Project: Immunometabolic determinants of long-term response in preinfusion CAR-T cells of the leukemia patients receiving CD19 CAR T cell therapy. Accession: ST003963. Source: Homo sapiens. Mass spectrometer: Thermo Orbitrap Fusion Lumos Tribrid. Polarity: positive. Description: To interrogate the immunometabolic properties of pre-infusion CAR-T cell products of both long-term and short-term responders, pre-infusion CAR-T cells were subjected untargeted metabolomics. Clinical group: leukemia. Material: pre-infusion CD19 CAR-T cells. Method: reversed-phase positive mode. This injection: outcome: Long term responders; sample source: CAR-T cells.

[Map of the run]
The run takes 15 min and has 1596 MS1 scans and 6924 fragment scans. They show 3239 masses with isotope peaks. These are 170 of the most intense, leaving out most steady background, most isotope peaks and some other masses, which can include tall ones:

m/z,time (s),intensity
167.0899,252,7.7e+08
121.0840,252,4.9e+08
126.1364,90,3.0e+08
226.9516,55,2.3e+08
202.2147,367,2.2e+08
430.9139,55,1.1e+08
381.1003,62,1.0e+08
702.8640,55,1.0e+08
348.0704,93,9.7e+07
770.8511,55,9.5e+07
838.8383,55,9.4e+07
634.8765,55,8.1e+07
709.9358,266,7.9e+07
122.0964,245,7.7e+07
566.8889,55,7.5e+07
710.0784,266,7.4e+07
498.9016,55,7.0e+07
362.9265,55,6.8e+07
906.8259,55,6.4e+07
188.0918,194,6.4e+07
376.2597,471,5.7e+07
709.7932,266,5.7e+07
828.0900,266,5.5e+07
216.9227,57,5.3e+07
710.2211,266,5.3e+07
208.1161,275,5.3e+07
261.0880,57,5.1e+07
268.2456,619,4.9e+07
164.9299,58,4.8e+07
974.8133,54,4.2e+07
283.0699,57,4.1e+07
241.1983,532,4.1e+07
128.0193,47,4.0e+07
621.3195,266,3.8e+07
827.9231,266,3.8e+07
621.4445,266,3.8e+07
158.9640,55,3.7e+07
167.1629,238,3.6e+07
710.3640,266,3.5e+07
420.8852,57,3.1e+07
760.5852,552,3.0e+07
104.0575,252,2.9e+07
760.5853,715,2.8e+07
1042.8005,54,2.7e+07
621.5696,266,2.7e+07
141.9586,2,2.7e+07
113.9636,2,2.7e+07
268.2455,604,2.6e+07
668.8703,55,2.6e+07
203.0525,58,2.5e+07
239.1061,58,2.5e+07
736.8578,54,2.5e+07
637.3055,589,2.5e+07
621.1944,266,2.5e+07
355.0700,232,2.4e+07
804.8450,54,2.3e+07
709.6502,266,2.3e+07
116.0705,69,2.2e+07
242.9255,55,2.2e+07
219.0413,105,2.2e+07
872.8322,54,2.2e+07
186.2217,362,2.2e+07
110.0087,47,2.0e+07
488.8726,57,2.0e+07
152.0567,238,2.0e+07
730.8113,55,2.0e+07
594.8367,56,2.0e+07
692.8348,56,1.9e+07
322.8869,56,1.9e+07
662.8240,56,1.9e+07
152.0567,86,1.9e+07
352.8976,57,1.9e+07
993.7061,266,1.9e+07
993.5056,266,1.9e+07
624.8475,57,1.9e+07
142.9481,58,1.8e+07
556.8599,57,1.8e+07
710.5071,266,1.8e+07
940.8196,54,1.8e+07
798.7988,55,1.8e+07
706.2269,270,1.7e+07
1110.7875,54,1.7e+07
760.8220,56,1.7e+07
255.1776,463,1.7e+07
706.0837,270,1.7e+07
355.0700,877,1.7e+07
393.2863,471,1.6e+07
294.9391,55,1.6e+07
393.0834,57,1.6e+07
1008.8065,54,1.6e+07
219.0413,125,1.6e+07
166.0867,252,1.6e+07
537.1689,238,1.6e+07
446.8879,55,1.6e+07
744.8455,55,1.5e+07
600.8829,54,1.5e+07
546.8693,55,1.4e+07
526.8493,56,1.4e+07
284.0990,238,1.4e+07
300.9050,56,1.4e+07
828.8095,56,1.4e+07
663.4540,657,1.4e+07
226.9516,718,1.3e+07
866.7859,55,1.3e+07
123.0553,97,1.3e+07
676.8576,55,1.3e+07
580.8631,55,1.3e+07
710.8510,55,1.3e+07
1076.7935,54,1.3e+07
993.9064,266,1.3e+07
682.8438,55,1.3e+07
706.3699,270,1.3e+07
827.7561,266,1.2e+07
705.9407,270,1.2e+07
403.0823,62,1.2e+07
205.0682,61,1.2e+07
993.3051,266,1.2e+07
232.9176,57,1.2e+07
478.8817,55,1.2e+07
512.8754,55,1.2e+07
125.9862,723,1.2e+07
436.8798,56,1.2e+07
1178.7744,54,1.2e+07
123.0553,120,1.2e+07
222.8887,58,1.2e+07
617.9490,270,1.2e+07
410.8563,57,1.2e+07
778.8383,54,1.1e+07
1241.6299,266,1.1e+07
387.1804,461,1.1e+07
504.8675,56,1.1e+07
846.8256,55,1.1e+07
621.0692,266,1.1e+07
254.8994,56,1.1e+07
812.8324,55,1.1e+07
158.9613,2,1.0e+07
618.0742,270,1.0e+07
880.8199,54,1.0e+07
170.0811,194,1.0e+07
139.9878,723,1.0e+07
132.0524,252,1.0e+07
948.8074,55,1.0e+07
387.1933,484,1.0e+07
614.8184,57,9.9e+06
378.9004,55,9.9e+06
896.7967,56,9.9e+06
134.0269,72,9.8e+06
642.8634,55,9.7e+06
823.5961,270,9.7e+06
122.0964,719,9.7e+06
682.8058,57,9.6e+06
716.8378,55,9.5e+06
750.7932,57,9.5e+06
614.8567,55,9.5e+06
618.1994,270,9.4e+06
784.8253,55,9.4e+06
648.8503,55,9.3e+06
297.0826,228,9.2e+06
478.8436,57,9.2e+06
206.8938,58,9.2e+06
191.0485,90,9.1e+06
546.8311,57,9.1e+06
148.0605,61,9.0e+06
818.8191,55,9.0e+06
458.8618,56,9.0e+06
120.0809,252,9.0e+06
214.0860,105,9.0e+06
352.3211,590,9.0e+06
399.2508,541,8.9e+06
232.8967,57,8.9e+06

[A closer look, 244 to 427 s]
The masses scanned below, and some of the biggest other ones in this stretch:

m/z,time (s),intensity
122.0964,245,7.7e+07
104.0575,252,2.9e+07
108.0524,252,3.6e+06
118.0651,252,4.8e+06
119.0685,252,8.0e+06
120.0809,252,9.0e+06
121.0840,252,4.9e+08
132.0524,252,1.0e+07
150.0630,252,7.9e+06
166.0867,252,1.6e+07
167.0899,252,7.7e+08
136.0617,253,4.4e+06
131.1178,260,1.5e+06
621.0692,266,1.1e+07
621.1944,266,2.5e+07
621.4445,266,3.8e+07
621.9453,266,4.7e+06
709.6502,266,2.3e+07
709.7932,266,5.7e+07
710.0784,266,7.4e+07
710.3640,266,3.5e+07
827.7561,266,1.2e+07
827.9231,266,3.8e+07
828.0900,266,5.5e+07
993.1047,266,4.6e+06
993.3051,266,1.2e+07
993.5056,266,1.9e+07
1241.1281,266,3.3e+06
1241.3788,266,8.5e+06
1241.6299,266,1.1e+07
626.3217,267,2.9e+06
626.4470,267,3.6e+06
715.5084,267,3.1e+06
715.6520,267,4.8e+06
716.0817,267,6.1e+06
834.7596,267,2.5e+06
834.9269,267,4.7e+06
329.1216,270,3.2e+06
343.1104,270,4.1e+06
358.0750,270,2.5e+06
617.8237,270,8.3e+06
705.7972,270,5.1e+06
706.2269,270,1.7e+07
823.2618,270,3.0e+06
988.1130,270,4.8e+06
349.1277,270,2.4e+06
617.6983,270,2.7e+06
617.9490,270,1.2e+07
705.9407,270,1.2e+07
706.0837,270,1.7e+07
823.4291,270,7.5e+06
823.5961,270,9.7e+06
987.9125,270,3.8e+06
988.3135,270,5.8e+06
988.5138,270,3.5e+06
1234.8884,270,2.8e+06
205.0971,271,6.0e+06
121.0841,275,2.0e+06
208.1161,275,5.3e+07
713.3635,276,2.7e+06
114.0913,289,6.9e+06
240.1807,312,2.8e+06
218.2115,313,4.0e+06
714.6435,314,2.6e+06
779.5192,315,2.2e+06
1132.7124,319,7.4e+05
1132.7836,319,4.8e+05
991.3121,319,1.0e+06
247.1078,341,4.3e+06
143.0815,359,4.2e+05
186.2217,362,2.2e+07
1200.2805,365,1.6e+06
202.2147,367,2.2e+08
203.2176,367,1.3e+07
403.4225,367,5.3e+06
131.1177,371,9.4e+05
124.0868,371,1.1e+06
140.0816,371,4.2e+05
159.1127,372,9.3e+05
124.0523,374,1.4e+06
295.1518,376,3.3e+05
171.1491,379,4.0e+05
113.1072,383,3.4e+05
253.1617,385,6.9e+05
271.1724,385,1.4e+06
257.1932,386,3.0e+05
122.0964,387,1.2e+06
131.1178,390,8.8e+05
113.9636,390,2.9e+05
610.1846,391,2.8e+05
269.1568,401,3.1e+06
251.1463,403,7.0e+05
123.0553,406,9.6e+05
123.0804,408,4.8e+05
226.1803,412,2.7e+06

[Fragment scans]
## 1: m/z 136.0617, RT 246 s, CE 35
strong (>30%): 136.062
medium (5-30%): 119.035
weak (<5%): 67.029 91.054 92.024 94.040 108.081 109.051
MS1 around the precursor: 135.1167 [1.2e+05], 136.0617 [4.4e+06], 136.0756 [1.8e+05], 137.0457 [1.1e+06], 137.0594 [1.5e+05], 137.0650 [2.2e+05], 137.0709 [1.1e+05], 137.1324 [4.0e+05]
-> Adenine, C5H5N5, [M+H]+, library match (level 2). SMILES Nc1ncnc2[nH]cnc12 Stereochemistry is not determined.
Assigned peaks: 136.062 C5H6N5+ (precursor); 119.035 C5H3N4+; 109.051 C4H5N4+; 94.040 C4H4N3+; 92.024 C4H2N3+; 67.029 C3H3N2+

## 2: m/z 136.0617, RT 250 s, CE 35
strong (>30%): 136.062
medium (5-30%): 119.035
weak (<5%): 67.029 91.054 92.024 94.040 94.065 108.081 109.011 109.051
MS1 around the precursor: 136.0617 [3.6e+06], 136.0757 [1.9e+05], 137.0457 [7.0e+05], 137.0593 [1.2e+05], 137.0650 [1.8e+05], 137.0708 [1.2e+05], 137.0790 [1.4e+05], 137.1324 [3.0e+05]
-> Putatively Adenine (C5H5N5, [M+H]+): Nc1ncnc2[nH]cnc12.
Assigned peaks: 136.062 C5H6N5+ (precursor); 119.035 C5H3N4+; 109.051 C4H5N4+; 94.040 C4H4N3+; 92.024 C4H2N3+; 67.029 C3H3N2+

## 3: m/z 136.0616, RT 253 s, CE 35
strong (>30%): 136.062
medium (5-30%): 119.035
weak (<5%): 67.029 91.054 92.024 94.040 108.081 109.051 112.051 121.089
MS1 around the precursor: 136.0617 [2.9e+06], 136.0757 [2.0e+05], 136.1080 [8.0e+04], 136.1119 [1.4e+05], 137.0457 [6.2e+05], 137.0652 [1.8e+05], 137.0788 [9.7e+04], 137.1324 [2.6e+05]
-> C5H5N5, seen as [M+H]+. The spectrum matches Adenine, Nc1ncnc2[nH]cnc12 (MSI level 2).
Assigned peaks: 136.062 C5H6N5+ (precursor); 119.035 C5H3N4+; 109.051 C4H5N4+; 94.040 C4H4N3+; 92.024 C4H2N3+; 67.029 C3H3N2+

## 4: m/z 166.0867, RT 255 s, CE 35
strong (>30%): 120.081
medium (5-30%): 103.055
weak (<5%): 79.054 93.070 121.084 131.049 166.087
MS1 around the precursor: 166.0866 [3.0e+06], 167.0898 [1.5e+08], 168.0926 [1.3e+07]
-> C9H11NO2, seen as [M+H]+. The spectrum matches Phenylalanine, NC(Cc1ccccc1)C(=O)O (MSI level 2).
Assigned peaks: 166.087 C9H12NO2+ (precursor); 131.049 C9H7O+; 120.081 C8H10N+; 103.055 C8H7+; 93.070 C7H9+; 79.054 C6H7+

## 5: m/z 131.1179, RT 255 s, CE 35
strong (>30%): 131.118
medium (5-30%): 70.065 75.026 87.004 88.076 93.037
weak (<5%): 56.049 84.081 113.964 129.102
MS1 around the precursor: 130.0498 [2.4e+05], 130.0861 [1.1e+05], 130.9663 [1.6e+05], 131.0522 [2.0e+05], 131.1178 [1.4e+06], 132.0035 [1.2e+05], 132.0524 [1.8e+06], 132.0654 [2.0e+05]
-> Ion formula C6H15N2O+; adduct and structure open. May be an in-source fragment. Estimated probability 0.99.
Assigned peaks: 131.118 C6H15N2O+ (precursor); 88.076 C4H10NO+; 84.081 C5H10N+; 70.065 C4H8N+; 56.049 C3H6N+

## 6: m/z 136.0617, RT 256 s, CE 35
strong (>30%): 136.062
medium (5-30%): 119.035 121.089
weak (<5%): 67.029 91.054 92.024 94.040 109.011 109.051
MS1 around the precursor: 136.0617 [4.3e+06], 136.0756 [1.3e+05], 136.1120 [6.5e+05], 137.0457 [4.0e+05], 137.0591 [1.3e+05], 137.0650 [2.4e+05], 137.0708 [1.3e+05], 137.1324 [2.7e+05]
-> Ion formula C5H6N5+; adduct and structure open. Estimated probability 1.00.
Assigned peaks: 136.062 C5H6N5+ (precursor); 119.035 C5H3N4+; 109.051 C4H5N4+; 94.040 C4H4N3+; 92.024 C4H2N3+; 67.029 C3H3N2+

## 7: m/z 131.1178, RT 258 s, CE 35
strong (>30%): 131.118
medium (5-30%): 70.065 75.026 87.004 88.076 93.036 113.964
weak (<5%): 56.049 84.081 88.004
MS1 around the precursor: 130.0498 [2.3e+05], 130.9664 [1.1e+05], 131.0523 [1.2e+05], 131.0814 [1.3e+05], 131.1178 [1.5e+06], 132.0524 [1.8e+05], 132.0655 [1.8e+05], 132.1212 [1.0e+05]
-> Ion formula C6H15N2O+; adduct and structure open. May be an in-source fragment. Estimated probability 0.99.
Assigned peaks: 131.118 C6H15N2O+ (precursor); 88.076 C4H10NO+; 84.081 C5H10N+; 70.065 C4H8N+; 56.049 C3H6N+

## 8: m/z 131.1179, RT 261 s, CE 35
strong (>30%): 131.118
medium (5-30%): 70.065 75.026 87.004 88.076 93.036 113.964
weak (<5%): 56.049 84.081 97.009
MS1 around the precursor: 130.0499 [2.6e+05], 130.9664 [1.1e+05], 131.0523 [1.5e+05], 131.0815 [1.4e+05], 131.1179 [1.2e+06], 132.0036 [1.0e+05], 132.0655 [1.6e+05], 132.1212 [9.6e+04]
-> Ion formula C6H15N2O+; adduct and structure open. May be an in-source fragment. Estimated probability 0.99.
Assigned peaks: 131.118 C6H15N2O+ (precursor); 88.076 C4H10NO+; 84.081 C5H10N+; 70.065 C4H8N+; 56.049 C3H6N+

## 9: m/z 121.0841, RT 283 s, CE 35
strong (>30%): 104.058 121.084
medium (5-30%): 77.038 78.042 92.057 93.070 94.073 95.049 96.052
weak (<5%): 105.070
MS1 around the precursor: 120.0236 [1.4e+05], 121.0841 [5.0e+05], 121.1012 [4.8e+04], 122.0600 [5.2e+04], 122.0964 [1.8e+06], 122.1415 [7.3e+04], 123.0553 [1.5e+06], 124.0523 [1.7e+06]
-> Precursor loses NH3 to 104.058, HCN to 94.073.

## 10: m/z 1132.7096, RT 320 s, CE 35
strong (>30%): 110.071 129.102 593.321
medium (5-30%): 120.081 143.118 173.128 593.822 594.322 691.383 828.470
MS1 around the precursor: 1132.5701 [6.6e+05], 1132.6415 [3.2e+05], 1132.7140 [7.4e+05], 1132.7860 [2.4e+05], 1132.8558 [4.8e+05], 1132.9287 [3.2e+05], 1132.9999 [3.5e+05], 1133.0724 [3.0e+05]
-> By mass alone: 173.128 C8H17N2O2+, 143.118 C7H15N2O+, 129.102 C6H13N2O+, 120.081 C8H10N+, 110.071 C5H8N3+. The spectrum may be mixed.

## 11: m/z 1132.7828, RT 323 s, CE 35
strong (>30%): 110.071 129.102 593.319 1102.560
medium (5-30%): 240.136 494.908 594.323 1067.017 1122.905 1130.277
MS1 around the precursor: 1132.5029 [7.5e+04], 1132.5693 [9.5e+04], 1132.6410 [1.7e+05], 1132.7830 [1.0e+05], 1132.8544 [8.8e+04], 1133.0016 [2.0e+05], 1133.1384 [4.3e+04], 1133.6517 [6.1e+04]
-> By mass alone: 129.102 C6H13N2O+, 110.071 C5H8N3+. The spectrum may be mixed.

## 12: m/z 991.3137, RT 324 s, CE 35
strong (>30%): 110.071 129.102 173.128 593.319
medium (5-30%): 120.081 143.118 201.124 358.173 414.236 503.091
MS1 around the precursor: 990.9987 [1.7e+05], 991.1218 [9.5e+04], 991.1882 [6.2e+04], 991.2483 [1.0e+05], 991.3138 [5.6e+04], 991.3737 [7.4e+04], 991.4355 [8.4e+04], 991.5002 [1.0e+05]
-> By mass alone: 173.128 C8H17N2O2+, 143.118 C7H15N2O+, 129.102 C6H13N2O+, 120.081 C8H10N+, 110.071 C5H8N3+. The spectrum may be mixed.

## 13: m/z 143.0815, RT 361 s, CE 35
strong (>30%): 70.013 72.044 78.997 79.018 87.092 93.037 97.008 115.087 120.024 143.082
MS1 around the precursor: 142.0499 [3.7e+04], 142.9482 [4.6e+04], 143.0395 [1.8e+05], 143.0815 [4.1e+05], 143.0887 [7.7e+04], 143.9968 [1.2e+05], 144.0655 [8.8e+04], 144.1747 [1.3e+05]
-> Ion formula C6H11N2O2+; adduct and structure open. Much of the strong signal is not assigned to this ion. The spectrum may be mixed.

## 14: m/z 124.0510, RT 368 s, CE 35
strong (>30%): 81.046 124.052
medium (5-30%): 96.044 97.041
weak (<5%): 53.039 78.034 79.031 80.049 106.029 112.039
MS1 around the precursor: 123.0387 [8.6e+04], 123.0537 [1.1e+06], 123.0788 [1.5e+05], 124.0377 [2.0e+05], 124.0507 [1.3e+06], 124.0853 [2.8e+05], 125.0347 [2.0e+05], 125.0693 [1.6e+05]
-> By mass alone: 96.044 C5H6NO+, 80.049 C5H6N+, 53.039 C4H5+.

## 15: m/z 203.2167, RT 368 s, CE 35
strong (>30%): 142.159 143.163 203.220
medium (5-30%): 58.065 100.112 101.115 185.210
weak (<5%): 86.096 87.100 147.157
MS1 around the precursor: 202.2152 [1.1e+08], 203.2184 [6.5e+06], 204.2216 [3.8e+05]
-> No confident match or formula.

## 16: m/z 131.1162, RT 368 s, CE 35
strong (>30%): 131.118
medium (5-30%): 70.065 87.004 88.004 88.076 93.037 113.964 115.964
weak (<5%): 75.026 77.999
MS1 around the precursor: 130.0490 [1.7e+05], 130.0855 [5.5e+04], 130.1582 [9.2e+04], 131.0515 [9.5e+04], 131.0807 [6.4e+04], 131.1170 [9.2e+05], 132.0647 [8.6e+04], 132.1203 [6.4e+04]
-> By mass alone: 88.076 C4H10NO+, 70.065 C4H8N+.

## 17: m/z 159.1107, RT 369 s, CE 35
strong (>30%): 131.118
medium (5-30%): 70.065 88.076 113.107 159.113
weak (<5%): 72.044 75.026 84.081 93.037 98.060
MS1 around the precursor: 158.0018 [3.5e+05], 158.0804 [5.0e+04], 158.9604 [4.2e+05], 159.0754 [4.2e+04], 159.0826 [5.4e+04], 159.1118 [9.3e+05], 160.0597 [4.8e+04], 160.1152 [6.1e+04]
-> Ion C7H15N2O2+, likely [M+H]+ of C7H14N2O2; structure open. Estimated probability 0.89.
Assigned peaks: 159.113 C7H15N2O2+ (precursor); 131.118 C6H15N2O+; 113.107 C6H13N2+; 98.060 C5H8NO+; 88.076 C4H10NO+; 70.065 C4H8N+

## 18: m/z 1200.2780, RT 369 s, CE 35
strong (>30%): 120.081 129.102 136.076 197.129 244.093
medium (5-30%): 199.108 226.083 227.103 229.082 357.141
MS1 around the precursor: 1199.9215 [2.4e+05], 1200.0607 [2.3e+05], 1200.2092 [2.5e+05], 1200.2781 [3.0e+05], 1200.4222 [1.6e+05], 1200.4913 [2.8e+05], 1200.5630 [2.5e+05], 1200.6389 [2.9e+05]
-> By mass alone: 136.076 C8H10NO+, 129.102 C6H13N2O+, 120.081 C8H10N+. The spectrum may be mixed.

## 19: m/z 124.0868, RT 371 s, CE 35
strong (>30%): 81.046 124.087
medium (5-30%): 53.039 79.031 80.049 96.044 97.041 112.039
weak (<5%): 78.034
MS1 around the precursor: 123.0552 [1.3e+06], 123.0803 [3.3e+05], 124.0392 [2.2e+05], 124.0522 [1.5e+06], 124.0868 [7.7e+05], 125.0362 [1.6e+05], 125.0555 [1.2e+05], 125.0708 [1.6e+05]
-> Ion C6H10N3+, likely [M+H]+ of C6H9N3; structure open. The spectrum may be mixed.

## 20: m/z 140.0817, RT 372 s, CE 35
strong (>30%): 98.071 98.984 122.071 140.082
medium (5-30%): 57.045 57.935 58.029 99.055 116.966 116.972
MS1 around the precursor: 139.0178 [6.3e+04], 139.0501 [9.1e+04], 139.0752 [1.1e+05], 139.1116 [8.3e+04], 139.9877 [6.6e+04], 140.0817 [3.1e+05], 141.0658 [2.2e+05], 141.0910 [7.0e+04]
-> Ion C6H10N3O+, likely [M+H]+ of C6H9N3O; structure open.

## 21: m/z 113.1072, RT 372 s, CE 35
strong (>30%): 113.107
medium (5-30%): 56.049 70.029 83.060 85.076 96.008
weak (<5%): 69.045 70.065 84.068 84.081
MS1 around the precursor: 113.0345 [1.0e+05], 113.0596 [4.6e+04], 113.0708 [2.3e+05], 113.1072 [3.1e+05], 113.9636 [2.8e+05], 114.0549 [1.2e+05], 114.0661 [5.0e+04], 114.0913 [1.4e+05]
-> Ion formula C6H13N2+; adduct and structure open. Estimated probability 1.00. The spectrum may be mixed.
Assigned peaks: 113.107 C6H13N2+ (precursor); 85.076 C4H9N2+; 84.081 C5H10N+; 83.060 C4H7N2+; 70.065 C4H8N+; 69.045 C3H5N2+; 56.049 C3H6N+

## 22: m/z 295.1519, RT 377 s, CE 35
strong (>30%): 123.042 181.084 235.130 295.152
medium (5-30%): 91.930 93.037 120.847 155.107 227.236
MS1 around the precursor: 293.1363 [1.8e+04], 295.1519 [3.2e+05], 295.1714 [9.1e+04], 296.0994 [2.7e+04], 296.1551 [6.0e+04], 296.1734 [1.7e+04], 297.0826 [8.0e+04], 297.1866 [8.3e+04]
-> Ion C14H24NaO5+, likely [M+Na]+ of C14H24O5; structure open. Estimated probability 0.79.
Assigned peaks: 295.152 C14H24NaO5+ (precursor); 235.130 C12H20NaO3+; 181.084 C8H14NaO3+; 155.107 C9H15O2+; 123.042 C5H8NaO2+

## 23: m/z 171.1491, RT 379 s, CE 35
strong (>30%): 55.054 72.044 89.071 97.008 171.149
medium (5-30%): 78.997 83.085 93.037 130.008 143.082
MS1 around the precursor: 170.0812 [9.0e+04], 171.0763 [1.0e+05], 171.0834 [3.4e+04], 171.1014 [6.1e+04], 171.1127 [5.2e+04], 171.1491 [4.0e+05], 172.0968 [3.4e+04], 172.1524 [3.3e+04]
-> Ion C9H19N2O+, likely [M+H]+ of C9H18N2O; structure open. This scan alone may not settle the call. Estimated probability 0.71.
Possible structures for C9H18N2O [M+H]+ (probability): 3-Cyclohexyl-1,1-dimethylurea, CN(C)C(=O)NC1CCCCC1 0.17; something else 0.83
Assigned peaks: 171.149 C9H19N2O+ (precursor); 89.071 C3H9N2O+; 83.085 C6H11+; 72.044 C3H6NO+; 55.054 C4H7+

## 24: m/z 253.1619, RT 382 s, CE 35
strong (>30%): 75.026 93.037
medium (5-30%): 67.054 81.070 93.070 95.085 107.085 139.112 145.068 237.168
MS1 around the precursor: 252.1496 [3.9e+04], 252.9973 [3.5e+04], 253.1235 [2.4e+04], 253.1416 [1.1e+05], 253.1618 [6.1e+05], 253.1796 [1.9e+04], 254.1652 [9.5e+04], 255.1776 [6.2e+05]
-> Ranked ion formulas (unconfirmed): C15H25OS+ 0.76. Under C15H25OS+: assigned ions: 145.068 C7H13OS+, 139.112 C9H15O+, 107.085 C8H11+, 95.085 C7H11+, 93.070 C7H9+, 93.037 C3H9OS+, 81.070 C6H9+, 75.026 C3H7S+, 67.054 C5H7+.

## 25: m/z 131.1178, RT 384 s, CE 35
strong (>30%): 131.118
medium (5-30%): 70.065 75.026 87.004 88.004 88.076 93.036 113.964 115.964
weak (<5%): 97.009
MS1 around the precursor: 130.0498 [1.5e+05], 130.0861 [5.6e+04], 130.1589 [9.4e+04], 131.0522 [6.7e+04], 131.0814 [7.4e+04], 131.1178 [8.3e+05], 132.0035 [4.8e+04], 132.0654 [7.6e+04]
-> Ion formula C6H15N2O+; adduct and structure open. May be an in-source fragment.

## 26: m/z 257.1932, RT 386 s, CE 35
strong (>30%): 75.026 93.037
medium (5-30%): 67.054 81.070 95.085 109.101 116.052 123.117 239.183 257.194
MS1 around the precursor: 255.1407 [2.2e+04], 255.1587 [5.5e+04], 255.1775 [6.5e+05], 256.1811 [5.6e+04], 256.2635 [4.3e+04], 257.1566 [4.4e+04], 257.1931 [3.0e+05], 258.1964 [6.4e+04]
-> Likely aluminium adduct ion: AlC13H28NO2+. Estimated probability 0.63.

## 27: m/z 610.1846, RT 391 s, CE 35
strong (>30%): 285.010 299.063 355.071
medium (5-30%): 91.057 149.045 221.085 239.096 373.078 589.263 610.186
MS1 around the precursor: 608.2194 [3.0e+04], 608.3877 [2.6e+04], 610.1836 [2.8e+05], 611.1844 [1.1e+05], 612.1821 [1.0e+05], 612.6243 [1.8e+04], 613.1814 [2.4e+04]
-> Likely siloxane background ion. Estimated probability 0.95.

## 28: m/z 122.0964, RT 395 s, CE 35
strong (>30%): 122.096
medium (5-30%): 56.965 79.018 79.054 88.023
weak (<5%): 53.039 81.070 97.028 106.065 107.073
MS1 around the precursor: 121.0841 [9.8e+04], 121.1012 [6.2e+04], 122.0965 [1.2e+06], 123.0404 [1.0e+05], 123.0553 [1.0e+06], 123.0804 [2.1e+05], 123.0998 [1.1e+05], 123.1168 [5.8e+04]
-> Ion C8H12N+, likely [M+H]+ of C8H11N; structure open.

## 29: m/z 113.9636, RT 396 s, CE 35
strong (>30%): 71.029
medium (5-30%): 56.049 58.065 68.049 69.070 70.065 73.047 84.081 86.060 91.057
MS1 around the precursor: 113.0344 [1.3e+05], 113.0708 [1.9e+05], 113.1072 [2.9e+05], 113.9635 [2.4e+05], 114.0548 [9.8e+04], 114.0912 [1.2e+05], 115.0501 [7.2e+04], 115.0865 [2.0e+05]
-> Not annotated. The spectrum may be mixed.

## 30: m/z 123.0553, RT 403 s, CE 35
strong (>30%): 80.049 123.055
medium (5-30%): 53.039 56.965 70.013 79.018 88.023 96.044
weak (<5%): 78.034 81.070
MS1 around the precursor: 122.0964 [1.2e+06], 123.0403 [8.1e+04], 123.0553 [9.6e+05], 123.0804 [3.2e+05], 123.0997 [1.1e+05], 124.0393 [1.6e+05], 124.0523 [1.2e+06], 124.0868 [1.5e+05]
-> [M+H]+ of C6H6N2O, probably Nicotinamide, NC(=O)c1cccnc1. Estimated probability 0.87. Class: Pyridines and derivatives.
Possible structures for C6H6N2O [M+H]+ (probability): Nicotinamide, NC(=O)c1cccnc1 0.87; something else 0.13
Assigned peaks: 123.055 C6H7N2O+ (precursor); 96.044 C5H6NO+; 80.049 C5H6N+; 79.018 C5H3O+; 78.034 C5H4N+; 53.039 C4H5+

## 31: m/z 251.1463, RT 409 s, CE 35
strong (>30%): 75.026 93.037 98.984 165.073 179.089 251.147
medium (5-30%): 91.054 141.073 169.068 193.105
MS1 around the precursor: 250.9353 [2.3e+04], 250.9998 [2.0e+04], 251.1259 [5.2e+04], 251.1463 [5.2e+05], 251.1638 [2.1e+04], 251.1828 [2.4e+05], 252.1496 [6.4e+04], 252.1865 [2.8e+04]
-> Ranked ion formulas (unconfirmed): C15H23OS+ 0.88. Under C15H23OS+: peaks explained: 193.105 C12H17S+, 179.089 C11H15S+, 169.068 C9H13OS+, 165.073 C10H13S+, 141.073 C8H13S+, 93.037 C3H9OS+, 91.054 C7H7+, 75.026 C3H7S+.

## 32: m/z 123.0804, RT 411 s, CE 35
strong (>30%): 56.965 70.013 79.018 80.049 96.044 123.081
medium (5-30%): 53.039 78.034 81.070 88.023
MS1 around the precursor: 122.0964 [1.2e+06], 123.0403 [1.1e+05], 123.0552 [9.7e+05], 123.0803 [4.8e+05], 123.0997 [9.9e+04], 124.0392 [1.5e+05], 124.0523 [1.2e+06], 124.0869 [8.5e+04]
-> Ion C8H11O+, likely [M+H]+ of C8H10O; structure open. The spectrum may be mixed.

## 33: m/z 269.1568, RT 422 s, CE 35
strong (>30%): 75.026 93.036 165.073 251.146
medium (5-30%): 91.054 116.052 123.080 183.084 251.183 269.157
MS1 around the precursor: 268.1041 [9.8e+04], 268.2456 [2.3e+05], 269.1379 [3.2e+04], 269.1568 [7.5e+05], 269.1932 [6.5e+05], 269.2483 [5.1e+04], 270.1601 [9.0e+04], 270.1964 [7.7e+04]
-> Ranked ion formulas (unconfirmed): C15H25O2S+ 0.95. Under C15H25O2S+: assigned product ions: 251.146 C15H23OS+, 183.084 C10H15OS+, 165.073 C10H13S+, 123.080 C8H11O+, 93.036 C3H9OS+, 91.054 C7H7+, 75.026 C3H7S+. Precursor loses H2O to 251.146. The spectrum may be mixed.

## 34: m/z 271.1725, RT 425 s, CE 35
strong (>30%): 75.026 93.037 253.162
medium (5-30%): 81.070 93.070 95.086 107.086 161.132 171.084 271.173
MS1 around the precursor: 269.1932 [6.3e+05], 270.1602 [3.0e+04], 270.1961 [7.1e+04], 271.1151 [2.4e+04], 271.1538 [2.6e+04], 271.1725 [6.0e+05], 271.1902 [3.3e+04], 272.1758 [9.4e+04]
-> Level 4: C15H27O2S+.
Assigned peaks: 271.173 C15H27O2S+ (precursor); 253.162 C15H25OS+; 171.084 C9H15OS+; 161.132 C12H17+; 107.086 C8H11+; 95.086 C7H11+; 93.070 C7H9+; 93.037 C3H9OS+; 81.070 C6H9+; 75.026 C3H7S+

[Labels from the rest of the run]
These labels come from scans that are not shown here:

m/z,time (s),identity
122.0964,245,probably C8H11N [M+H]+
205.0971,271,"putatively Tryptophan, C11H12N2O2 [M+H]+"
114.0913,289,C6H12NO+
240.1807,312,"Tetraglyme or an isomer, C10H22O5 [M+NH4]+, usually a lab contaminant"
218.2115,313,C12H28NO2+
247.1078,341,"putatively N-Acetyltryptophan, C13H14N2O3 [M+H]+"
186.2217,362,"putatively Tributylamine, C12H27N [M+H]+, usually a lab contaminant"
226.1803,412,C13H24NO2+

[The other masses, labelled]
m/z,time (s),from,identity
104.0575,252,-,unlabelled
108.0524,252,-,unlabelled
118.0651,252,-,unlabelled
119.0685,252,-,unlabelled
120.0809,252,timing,probably an in-source fragment of the molecule that gives 166.0867 (putatively Phenylalanine)
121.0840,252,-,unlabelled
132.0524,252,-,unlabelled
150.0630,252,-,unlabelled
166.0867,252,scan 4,"putatively Phenylalanine, C9H11NO2 [M+H]+"
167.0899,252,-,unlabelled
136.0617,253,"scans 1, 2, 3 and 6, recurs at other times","putatively Adenine, C5H5N5 [M+H]+ (perhaps background, or a peak's tail)"
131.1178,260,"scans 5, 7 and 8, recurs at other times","C6H15N2O+ (perhaps background, or a peak's tail)"
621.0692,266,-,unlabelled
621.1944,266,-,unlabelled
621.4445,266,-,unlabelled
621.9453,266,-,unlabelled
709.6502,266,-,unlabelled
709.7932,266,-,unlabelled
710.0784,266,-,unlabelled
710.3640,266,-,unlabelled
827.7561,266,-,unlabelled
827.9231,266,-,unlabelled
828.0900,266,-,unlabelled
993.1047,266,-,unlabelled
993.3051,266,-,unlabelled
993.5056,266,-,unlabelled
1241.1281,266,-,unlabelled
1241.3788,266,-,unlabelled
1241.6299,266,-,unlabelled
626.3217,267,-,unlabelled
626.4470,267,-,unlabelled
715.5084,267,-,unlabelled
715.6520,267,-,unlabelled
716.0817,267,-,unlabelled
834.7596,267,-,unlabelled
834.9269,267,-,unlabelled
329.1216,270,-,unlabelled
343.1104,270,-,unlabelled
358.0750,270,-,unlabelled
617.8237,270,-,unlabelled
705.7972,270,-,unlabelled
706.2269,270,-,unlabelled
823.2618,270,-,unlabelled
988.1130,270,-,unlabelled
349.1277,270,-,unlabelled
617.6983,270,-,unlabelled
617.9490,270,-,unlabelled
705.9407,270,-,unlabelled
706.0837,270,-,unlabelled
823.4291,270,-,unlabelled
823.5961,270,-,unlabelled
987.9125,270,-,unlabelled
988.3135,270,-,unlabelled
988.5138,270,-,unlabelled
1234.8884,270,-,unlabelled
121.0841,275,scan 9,unlabelled
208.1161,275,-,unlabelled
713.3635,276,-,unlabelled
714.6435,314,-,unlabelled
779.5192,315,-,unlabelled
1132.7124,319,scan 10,unlabelled
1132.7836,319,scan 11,unlabelled
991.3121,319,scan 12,unlabelled
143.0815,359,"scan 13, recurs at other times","probably C6H11N2O2+ (the spectrum may be mixed) (perhaps background, or a peak's tail)"
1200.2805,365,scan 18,unlabelled
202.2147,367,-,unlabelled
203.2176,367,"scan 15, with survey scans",probably an isotope peak of 202.2147
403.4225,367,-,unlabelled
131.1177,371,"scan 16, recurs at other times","unlabelled (perhaps background, or a peak's tail)"
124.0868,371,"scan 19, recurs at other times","probably C6H9N3 [M+H]+ (the spectrum may be mixed) (perhaps background, or a peak's tail)"
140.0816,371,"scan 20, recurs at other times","probably C6H9N3O [M+H]+ (perhaps background, or a peak's tail)"
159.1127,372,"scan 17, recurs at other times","probably C7H14N2O2 [M+H]+ (perhaps background, or a peak's tail)"
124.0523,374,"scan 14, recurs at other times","unlabelled (perhaps background, or a peak's tail)"
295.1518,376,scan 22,probably C14H24O5 [M+Na]+
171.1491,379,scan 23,probably C9H18N2O [M+H]+
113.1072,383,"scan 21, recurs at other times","C6H13N2+ (the spectrum may be mixed) (perhaps background, or a peak's tail)"
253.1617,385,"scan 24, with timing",probably an in-source fragment of the molecule that gives 271.1724 (C15H27O2S+)
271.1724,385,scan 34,C15H27O2S+
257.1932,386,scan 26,probably an aluminium adduct ion
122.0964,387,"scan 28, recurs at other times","probably C8H11N [M+H]+ (perhaps background, or a peak's tail)"
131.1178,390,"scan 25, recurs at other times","probably C6H15N2O+ (perhaps background, or a peak's tail)"
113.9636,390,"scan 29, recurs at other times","unlabelled (perhaps background, or a peak's tail)"
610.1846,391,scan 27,probably a siloxane background ion
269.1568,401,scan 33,unlabelled
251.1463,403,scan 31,unlabelled
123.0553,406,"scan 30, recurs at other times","likely Nicotinamide, C6H6N2O [M+H]+ (perhaps background, or a peak's tail)"
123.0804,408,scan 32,probably C8H10O [M+H]+ (the spectrum may be mixed)

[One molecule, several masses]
- At 252 s, 2 masses probably come from one molecule, putatively Phenylalanine (C9H11NO2): 166.0867 [M+H]+ and 120.0809 fragment.